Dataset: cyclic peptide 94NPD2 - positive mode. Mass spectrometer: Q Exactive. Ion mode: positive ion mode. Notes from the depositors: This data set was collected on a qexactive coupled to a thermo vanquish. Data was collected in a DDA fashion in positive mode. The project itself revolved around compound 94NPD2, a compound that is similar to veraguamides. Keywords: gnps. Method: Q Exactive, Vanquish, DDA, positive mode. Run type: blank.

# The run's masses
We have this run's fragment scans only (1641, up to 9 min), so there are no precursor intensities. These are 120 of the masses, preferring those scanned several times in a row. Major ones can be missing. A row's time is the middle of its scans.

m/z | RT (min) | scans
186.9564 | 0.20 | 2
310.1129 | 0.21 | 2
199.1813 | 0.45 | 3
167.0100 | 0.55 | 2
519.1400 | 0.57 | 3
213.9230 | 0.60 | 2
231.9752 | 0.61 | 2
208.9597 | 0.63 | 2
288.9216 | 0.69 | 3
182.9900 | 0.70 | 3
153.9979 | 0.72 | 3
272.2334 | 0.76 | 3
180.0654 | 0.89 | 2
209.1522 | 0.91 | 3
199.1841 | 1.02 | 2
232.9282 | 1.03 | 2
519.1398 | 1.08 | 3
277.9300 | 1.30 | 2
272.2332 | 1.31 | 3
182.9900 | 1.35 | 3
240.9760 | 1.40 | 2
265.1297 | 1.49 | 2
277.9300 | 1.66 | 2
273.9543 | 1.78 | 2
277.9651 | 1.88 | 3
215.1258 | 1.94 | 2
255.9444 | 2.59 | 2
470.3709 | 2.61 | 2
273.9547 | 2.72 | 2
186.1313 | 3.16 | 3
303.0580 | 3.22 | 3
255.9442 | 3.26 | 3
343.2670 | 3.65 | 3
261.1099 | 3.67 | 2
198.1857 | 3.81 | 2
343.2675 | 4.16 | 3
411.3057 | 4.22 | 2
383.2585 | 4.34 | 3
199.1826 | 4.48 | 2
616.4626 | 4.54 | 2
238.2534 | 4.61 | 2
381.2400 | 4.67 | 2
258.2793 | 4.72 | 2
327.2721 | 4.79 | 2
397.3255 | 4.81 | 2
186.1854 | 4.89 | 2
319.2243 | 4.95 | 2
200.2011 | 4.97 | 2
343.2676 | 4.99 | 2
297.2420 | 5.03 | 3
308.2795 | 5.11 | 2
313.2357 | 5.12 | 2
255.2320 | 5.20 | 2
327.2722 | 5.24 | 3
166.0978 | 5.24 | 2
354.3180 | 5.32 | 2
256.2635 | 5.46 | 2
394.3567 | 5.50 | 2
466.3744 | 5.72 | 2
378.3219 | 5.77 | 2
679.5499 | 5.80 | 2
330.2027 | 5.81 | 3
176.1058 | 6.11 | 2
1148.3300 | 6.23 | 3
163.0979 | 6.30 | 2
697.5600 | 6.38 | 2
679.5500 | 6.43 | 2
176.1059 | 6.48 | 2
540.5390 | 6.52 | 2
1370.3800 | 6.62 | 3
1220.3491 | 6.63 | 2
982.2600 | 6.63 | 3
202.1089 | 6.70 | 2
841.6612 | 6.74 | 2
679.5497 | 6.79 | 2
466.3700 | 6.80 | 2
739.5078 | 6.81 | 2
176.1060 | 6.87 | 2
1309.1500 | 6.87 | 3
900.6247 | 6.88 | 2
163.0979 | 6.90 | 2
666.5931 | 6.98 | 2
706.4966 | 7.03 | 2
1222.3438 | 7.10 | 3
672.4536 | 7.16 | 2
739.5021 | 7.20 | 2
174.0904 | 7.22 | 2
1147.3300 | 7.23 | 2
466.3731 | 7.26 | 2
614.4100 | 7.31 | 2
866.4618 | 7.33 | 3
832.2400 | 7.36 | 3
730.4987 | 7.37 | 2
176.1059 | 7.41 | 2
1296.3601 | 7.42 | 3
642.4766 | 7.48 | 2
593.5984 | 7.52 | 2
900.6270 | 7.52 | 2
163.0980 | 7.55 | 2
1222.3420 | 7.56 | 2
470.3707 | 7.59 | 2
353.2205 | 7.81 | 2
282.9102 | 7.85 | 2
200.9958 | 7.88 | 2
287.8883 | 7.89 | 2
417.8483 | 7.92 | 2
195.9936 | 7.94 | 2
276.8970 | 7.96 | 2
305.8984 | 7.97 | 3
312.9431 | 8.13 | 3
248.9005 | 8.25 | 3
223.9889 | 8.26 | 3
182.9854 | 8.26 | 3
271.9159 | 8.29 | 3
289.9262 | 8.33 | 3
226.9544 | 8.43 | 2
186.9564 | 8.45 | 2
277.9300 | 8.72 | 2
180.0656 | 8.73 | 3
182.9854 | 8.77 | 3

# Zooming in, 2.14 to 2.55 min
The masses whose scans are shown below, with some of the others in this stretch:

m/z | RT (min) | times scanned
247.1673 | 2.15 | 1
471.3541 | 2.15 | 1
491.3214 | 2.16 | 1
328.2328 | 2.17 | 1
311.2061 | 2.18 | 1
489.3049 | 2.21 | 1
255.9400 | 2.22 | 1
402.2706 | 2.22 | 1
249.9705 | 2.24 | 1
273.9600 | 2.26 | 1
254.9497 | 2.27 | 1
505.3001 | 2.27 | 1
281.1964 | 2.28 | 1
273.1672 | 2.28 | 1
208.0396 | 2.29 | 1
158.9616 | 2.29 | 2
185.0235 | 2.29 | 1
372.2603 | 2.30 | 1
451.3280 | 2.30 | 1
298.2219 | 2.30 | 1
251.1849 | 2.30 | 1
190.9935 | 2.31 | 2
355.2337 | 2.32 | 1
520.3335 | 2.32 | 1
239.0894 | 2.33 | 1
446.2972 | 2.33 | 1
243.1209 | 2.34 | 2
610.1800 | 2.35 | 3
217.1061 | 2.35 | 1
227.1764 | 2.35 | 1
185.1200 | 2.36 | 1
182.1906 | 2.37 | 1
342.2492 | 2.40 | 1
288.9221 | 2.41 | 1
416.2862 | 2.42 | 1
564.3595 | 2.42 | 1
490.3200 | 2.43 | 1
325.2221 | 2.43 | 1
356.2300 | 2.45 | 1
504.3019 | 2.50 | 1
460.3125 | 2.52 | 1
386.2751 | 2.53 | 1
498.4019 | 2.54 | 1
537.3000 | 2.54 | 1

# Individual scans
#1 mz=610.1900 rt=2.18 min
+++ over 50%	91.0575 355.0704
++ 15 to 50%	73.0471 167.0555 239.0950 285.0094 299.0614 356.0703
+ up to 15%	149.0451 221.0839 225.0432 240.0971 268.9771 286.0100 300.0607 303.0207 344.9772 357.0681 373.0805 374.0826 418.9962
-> Reads as siloxane background ion.

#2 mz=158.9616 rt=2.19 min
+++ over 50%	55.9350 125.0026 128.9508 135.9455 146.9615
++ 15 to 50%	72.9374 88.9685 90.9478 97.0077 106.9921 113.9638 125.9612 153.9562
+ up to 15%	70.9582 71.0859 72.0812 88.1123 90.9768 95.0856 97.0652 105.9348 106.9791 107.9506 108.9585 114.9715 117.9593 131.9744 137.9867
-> Reads as salt cluster ion.

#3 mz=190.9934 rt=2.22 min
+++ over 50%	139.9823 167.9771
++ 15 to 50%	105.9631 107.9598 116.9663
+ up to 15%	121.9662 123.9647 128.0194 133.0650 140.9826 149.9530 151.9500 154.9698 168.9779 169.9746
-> Reads as inorganic or metal-containing ion.

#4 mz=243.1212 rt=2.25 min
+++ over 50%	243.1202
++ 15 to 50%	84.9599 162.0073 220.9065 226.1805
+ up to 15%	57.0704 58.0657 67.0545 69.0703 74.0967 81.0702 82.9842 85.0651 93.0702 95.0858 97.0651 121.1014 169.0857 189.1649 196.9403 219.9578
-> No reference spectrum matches. Formula: undetermined. Small ions: 74.0967 C4H12N+, 69.0703 C5H9+, 58.0657 C3H8N+, 57.0704 C4H9+.

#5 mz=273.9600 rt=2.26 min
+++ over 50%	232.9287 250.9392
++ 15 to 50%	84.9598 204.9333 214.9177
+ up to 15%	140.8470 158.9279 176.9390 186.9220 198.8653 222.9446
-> Reads as inorganic or metal-containing ion.

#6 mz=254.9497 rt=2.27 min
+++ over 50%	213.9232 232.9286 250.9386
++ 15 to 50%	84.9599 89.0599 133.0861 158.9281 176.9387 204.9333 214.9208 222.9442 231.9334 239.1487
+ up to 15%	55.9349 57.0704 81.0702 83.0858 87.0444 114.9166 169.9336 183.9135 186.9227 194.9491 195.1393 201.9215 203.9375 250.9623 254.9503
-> Reads as inorganic or metal-containing ion.

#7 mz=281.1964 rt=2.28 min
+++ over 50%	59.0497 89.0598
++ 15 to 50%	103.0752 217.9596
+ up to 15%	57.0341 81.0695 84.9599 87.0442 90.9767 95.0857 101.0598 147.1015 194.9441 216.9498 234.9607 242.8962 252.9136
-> C13H29O6+; most likely C13H28O6 as [M+H]+. No structure assigned. Likely class: Organooxygen compounds.
Peak formulas, by exact mass: m/z 147.1015 C7H15O3+; m/z 103.0752 C5H11O2+; m/z 101.0598 C5H9O2+; m/z 95.0857 C7H11+; m/z 89.0598 C4H9O2+; m/z 87.0442 C4H7O2+; m/z 81.0695 C6H9+; m/z 59.0497 C3H7O+; m/z 57.0341 C3H5O+

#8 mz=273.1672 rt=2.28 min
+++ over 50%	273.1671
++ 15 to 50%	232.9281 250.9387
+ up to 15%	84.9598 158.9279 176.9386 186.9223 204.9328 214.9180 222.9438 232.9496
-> Ion formula C12H26NaO5+; adduct and structure open. Another ion of the same compound would help confirm this. Some main peaks are unassigned, so the spectrum may be mixed.

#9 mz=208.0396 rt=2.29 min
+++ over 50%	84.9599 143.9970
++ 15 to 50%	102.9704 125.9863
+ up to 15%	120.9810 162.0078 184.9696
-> Probably not a sample metabolite as such: calcium adduct ion, CaC7H10N3O2+.

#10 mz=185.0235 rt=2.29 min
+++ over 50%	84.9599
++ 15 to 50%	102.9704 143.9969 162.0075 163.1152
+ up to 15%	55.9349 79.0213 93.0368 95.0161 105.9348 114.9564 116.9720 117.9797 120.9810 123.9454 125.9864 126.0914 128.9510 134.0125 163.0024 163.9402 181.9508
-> Probably not a sample metabolite as such: calcium adduct ion, CaC5H9N2O3+.

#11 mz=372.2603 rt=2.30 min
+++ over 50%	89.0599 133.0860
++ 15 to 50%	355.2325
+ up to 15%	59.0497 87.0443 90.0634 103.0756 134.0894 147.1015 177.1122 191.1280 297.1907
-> C16H38NO8+; most likely C16H34O8 as [M+NH4]+. No structure assigned. Likely class: Organooxygen compounds.
Peak formulas, by exact mass: m/z 355.2325 C16H35O8+ (loss of NH3); m/z 297.1907 C13H29O7+ (loss of C3H9NO); m/z 191.1280 C9H19O4+; m/z 177.1122 C8H17O4+; m/z 147.1015 C7H15O3+; m/z 133.0860 C6H13O3+; m/z 103.0756 C5H11O2+; m/z 89.0599 C4H9O2+; m/z 87.0443 C4H7O2+; m/z 59.0497 C3H7O+
Ranked candidates for C16H34O8 [M+NH4]+: COCCOCCOCCOCCOCCOCCOCCOC, p=0.08; CC(O)COC(C)COCCOCCOCCOCCOCCO (in silico), p=0.06; OCCCOCCOCCOCCOCCOCCOCCCO, p=0.04; not listed, p=0.82

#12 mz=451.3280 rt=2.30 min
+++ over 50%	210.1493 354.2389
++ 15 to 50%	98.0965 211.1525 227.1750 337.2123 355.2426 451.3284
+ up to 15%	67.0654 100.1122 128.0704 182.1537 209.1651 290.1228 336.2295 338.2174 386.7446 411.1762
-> C24H43N4O4+; most likely C24H42N4O4 as [M+H]+. No structure assigned. Likely class: Lactams.
Peak formulas, by exact mass: m/z 451.3284 precursor; m/z 354.2389 C18H32N3O4+ (loss of C6H11N); m/z 337.2123 C18H29N2O4+; m/z 227.1750 C12H23N2O2+; m/z 210.1493 C12H20NO2+; m/z 209.1651 C12H21N2O+; m/z 182.1537 C11H20NO+; m/z 128.0704 C6H10NO2+; m/z 100.1122 C6H14N+; m/z 98.0965 C6H12N+
Ranked candidates for C24H42N4O4 [M+H]+: O=C1CCCCC(=O)NCCCCCCNC(=O)CCCCC(=O)NCCCCC=CN1 (in silico), p=0.15; not listed, p=0.85

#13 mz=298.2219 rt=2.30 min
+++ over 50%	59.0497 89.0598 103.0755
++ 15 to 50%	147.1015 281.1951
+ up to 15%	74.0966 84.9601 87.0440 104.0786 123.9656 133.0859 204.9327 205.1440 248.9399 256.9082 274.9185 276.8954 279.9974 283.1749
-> Elutes with scan 7, and together they fit one molecule, C13H28O6, as [M+H]+ there and [M+NH4]+ here. The ion is then C13H32NO6+.
Peak formulas, by exact mass: m/z 281.1951 C13H29O6+ (loss of NH3); m/z 205.1440 C10H21O4+; m/z 147.1015 C7H15O3+; m/z 133.0859 C6H13O3+; m/z 103.0755 C5H11O2+; m/z 89.0598 C4H9O2+; m/z 87.0440 C4H7O2+; m/z 59.0497 C3H7O+
Ranked candidates for C13H28O6 [M+NH4]+: COCCOCCCOCCOCCOCCOC (in silico), p=0.09; OCCCOCCCOCCCOCCOCCO (in silico), p=0.03; not listed, p=0.88

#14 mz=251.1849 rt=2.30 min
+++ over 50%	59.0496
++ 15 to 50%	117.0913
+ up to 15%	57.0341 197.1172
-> Tentatively Tetrapropylene glycol, CC(O)COC(C)COC(C)COC(C)CO (C12H26O5, [M+H]+). Likely class: Organooxygen compounds.
Peak formulas, by exact mass: m/z 117.0913 C6H13O2+; m/z 59.0496 C3H7O+; m/z 57.0341 C3H5O+
Ranked candidates for C12H26O5 [M+H]+: Tetrapropylene glycol, CC(O)COC(C)COC(C)COC(C)CO, p=0.52; CC(O)COCC(C)OC(C)COCC(C)O, p=0.07; 1-[2-[2-(2-hydroxypropoxy)propoxy]propoxy]propan-2-ol, CC(O)COCC(C)OCC(C)OCC(C)O, p=0.06; 3-[3-[3-(3-hydroxypropoxy)propoxy]propoxy]propan-1-ol, OCCCOCCCOCCCOCCCO, p=0.04; not listed, p=0.31

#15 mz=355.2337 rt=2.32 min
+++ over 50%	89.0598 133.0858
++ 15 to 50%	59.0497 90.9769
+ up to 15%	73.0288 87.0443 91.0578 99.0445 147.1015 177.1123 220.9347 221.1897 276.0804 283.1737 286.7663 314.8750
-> Comes out with scan 11, and the two masses fit one molecule, C16H34O8, as [M+NH4]+ there and [M+H]+ here. The ion is then C16H35O8+.
Peak formulas, by exact mass: m/z 283.1737 C12H27O7+ (loss of C4H8O); m/z 221.1897 C15H25O+; m/z 177.1123 C8H17O4+; m/z 147.1015 C7H15O3+; m/z 133.0858 C6H13O3+; m/z 99.0445 C5H7O2+; m/z 89.0598 C4H9O2+; m/z 87.0443 C4H7O2+; m/z 73.0288 C3H5O2+; m/z 59.0497 C3H7O+
Ranked candidates for C16H34O8 [M+H]+: COCCOCCOCCOCCOCCOCCOCCOC, p=0.23; COCCOCCOCCOCCOCCOCCOCCCO, p=0.05; not listed, p=0.72

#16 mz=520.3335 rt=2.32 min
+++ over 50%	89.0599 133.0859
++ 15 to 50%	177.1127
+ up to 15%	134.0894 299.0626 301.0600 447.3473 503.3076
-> C22H46O12, seen as [M+NH4]+. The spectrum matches undecaethylene glycol, OCCOCCOCCOCCOCCOCCOCCOCCOCCOCCOCCO (MSI level 2). Compound class: Organic oxygen compounds > Organooxygen compounds.
Peak formulas, by exact mass: m/z 503.3076 C22H47O12+ (loss of NH3); m/z 177.1127 C8H17O4+ (*CCOCCOCCOCCO); m/z 133.0859 C6H13O3+ (*CCOCCOCCO); m/z 89.0599 C4H9O2+ (*CCOCCO)

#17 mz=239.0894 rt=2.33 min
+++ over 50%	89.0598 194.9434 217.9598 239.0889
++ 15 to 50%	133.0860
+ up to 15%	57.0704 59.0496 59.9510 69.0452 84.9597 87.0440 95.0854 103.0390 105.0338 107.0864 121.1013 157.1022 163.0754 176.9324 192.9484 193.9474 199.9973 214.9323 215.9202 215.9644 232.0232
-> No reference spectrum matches. Formula: undetermined. Small ions: 89.0598 C4H9O2+, 87.0440 C4H7O2+, 69.0452 C3H5N2+, 59.0496 C3H7O+, 57.0704 C4H9+.

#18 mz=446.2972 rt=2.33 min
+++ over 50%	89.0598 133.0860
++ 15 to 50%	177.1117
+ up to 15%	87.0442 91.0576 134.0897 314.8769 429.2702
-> C19H44NO10+; most likely C19H40O10 as [M+NH4]+. No structure assigned.
Peak formulas, by exact mass: m/z 429.2702 C19H41O10+ (loss of NH3); m/z 177.1117 C8H17O4+; m/z 133.0860 C6H13O3+; m/z 89.0598 C4H9O2+; m/z 87.0442 C4H7O2+
Ranked candidates for C19H40O10 [M+NH4]+: CC(O)COCCOCCOCCOCCOCCOCCOCCOCCO, p=0.27; CC(CO)OCCOCCOCCOCCOCCOCCOCCOCCO (in silico), p=0.09; nonaethylene glycol monomethyl ether, COCCOCCOCCOCCOCCOCCOCCOCCOCCO, p=0.07; OCCCOCCOCCOCCOCCOCCOCCOCCOCCO (in silico), p=0.04; not listed, p=0.53

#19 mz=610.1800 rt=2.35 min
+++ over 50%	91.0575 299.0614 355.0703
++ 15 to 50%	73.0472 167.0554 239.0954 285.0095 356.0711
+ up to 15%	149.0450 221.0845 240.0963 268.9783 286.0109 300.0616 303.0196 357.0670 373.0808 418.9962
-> Reads as siloxane background ion.

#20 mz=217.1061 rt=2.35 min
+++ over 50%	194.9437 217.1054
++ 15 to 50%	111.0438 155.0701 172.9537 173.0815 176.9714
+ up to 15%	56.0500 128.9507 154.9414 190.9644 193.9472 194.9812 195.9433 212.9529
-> Tentative composition C10H17O5+. This spectrum alone may not be enough to confirm it. Some main peaks are unassigned, so the spectrum may be mixed.

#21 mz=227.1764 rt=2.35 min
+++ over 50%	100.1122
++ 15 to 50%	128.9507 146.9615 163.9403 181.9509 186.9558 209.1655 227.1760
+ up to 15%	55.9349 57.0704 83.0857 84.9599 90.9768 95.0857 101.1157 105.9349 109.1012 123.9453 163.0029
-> Tentative composition C12H23N2O2+.

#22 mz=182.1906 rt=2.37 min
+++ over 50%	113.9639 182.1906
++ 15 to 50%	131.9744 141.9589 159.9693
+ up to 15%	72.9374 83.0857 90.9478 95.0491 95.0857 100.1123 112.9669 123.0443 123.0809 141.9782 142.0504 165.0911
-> Tentative composition C12H24N+. Some main peaks are unassigned, so the spectrum may be mixed.

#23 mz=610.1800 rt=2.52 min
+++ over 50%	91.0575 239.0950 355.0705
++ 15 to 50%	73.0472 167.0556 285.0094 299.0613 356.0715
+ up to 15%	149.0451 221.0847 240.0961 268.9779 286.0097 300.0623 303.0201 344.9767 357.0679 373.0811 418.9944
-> Reads as siloxane background ion.

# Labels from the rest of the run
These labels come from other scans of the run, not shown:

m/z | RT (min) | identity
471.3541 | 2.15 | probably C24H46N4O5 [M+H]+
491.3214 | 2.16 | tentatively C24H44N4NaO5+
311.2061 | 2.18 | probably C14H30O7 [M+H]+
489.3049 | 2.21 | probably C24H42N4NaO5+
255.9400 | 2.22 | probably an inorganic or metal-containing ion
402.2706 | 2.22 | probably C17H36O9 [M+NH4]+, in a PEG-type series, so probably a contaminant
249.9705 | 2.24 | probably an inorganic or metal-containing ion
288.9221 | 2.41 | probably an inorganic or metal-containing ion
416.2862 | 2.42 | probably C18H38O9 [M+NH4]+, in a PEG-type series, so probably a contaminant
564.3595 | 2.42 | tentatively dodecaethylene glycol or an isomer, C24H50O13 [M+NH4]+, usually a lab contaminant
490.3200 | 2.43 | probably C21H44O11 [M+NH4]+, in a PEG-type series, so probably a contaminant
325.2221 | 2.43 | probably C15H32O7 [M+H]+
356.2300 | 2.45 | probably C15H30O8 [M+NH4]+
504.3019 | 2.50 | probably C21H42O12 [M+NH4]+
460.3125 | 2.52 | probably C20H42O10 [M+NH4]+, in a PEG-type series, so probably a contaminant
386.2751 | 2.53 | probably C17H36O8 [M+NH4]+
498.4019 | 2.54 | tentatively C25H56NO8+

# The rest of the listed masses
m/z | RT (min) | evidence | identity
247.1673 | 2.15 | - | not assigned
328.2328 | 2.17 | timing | probably [M+NH4]+ of the molecule that gives 311.2061 (C14H30O7)
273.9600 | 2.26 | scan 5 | probably an inorganic or metal-containing ion
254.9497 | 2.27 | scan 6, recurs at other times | probably an inorganic or metal-containing ion (perhaps background, or a peak's tail)
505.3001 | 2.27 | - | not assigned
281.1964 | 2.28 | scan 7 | probably C13H28O6 [M+H]+
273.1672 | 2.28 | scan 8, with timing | probably [M+Na]+ of the molecule that gives 251.1849 (tentatively Tetrapropylene glycol), usually a lab contaminant
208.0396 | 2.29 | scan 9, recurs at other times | probably a calcium adduct ion (perhaps background, or a peak's tail)
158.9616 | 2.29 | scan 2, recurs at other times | probably a salt cluster ion (perhaps background, or a peak's tail)
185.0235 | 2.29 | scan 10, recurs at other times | probably a calcium adduct ion (perhaps background, or a peak's tail)
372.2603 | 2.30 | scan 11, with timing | probably [M+NH4]+ of the molecule that gives 355.2337 (C16H34O8)
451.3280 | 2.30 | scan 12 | probably C24H42N4O4 [M+H]+
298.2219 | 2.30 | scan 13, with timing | probably [M+NH4]+ of the molecule that gives 281.1964 (C13H28O6)
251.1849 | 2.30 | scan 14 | tentatively Tetrapropylene glycol, C12H26O5 [M+H]+, usually a lab contaminant
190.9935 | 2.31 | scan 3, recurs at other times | probably an inorganic or metal-containing ion (perhaps background, or a peak's tail)
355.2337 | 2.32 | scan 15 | probably C16H34O8 [M+H]+
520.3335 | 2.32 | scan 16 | putatively undecaethylene glycol, C22H46O12 [M+NH4]+, usually a lab contaminant
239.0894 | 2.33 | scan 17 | not assigned
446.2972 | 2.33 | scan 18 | probably C19H40O10 [M+NH4]+, in a PEG-type series, so probably a contaminant
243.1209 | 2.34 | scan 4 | not assigned
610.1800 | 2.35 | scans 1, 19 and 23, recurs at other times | probably a siloxane background ion (perhaps background, or a peak's tail)
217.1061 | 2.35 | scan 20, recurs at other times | tentatively C10H17O5+ (the spectrum may be mixed) (perhaps background, or a peak's tail)
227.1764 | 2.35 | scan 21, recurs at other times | tentatively C12H23N2O2+ (perhaps background, or a peak's tail)
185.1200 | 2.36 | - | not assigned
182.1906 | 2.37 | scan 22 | tentatively C12H24N+ (the spectrum may be mixed)
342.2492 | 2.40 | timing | probably [M+NH4]+ of the molecule that gives 325.2221 (C15H32O7)
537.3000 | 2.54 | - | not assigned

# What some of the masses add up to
- At 2.18 min, 2 masses probably come from one molecule, C14H30O7: 311.2061 [M+H]+ and 328.2328 [M+NH4]+.
- At 2.28 min, 2 masses probably come from one molecule, C13H28O6: 281.1964 [M+H]+ and 298.2219 [M+NH4]+.
- At 2.30 min, 2 masses probably come from one molecule, tentatively Tetrapropylene glycol (C12H26O5), usually a lab contaminant: 251.1849 [M+H]+ and 273.1672 [M+Na]+.
- At 2.32 min, 2 masses probably come from one molecule, C16H34O8: 355.2337 [M+H]+ and 372.2603 [M+NH4]+.
- At 2.43 min, 2 masses probably come from one molecule, C15H32O7: 325.2221 [M+H]+ and 342.2492 [M+NH4]+.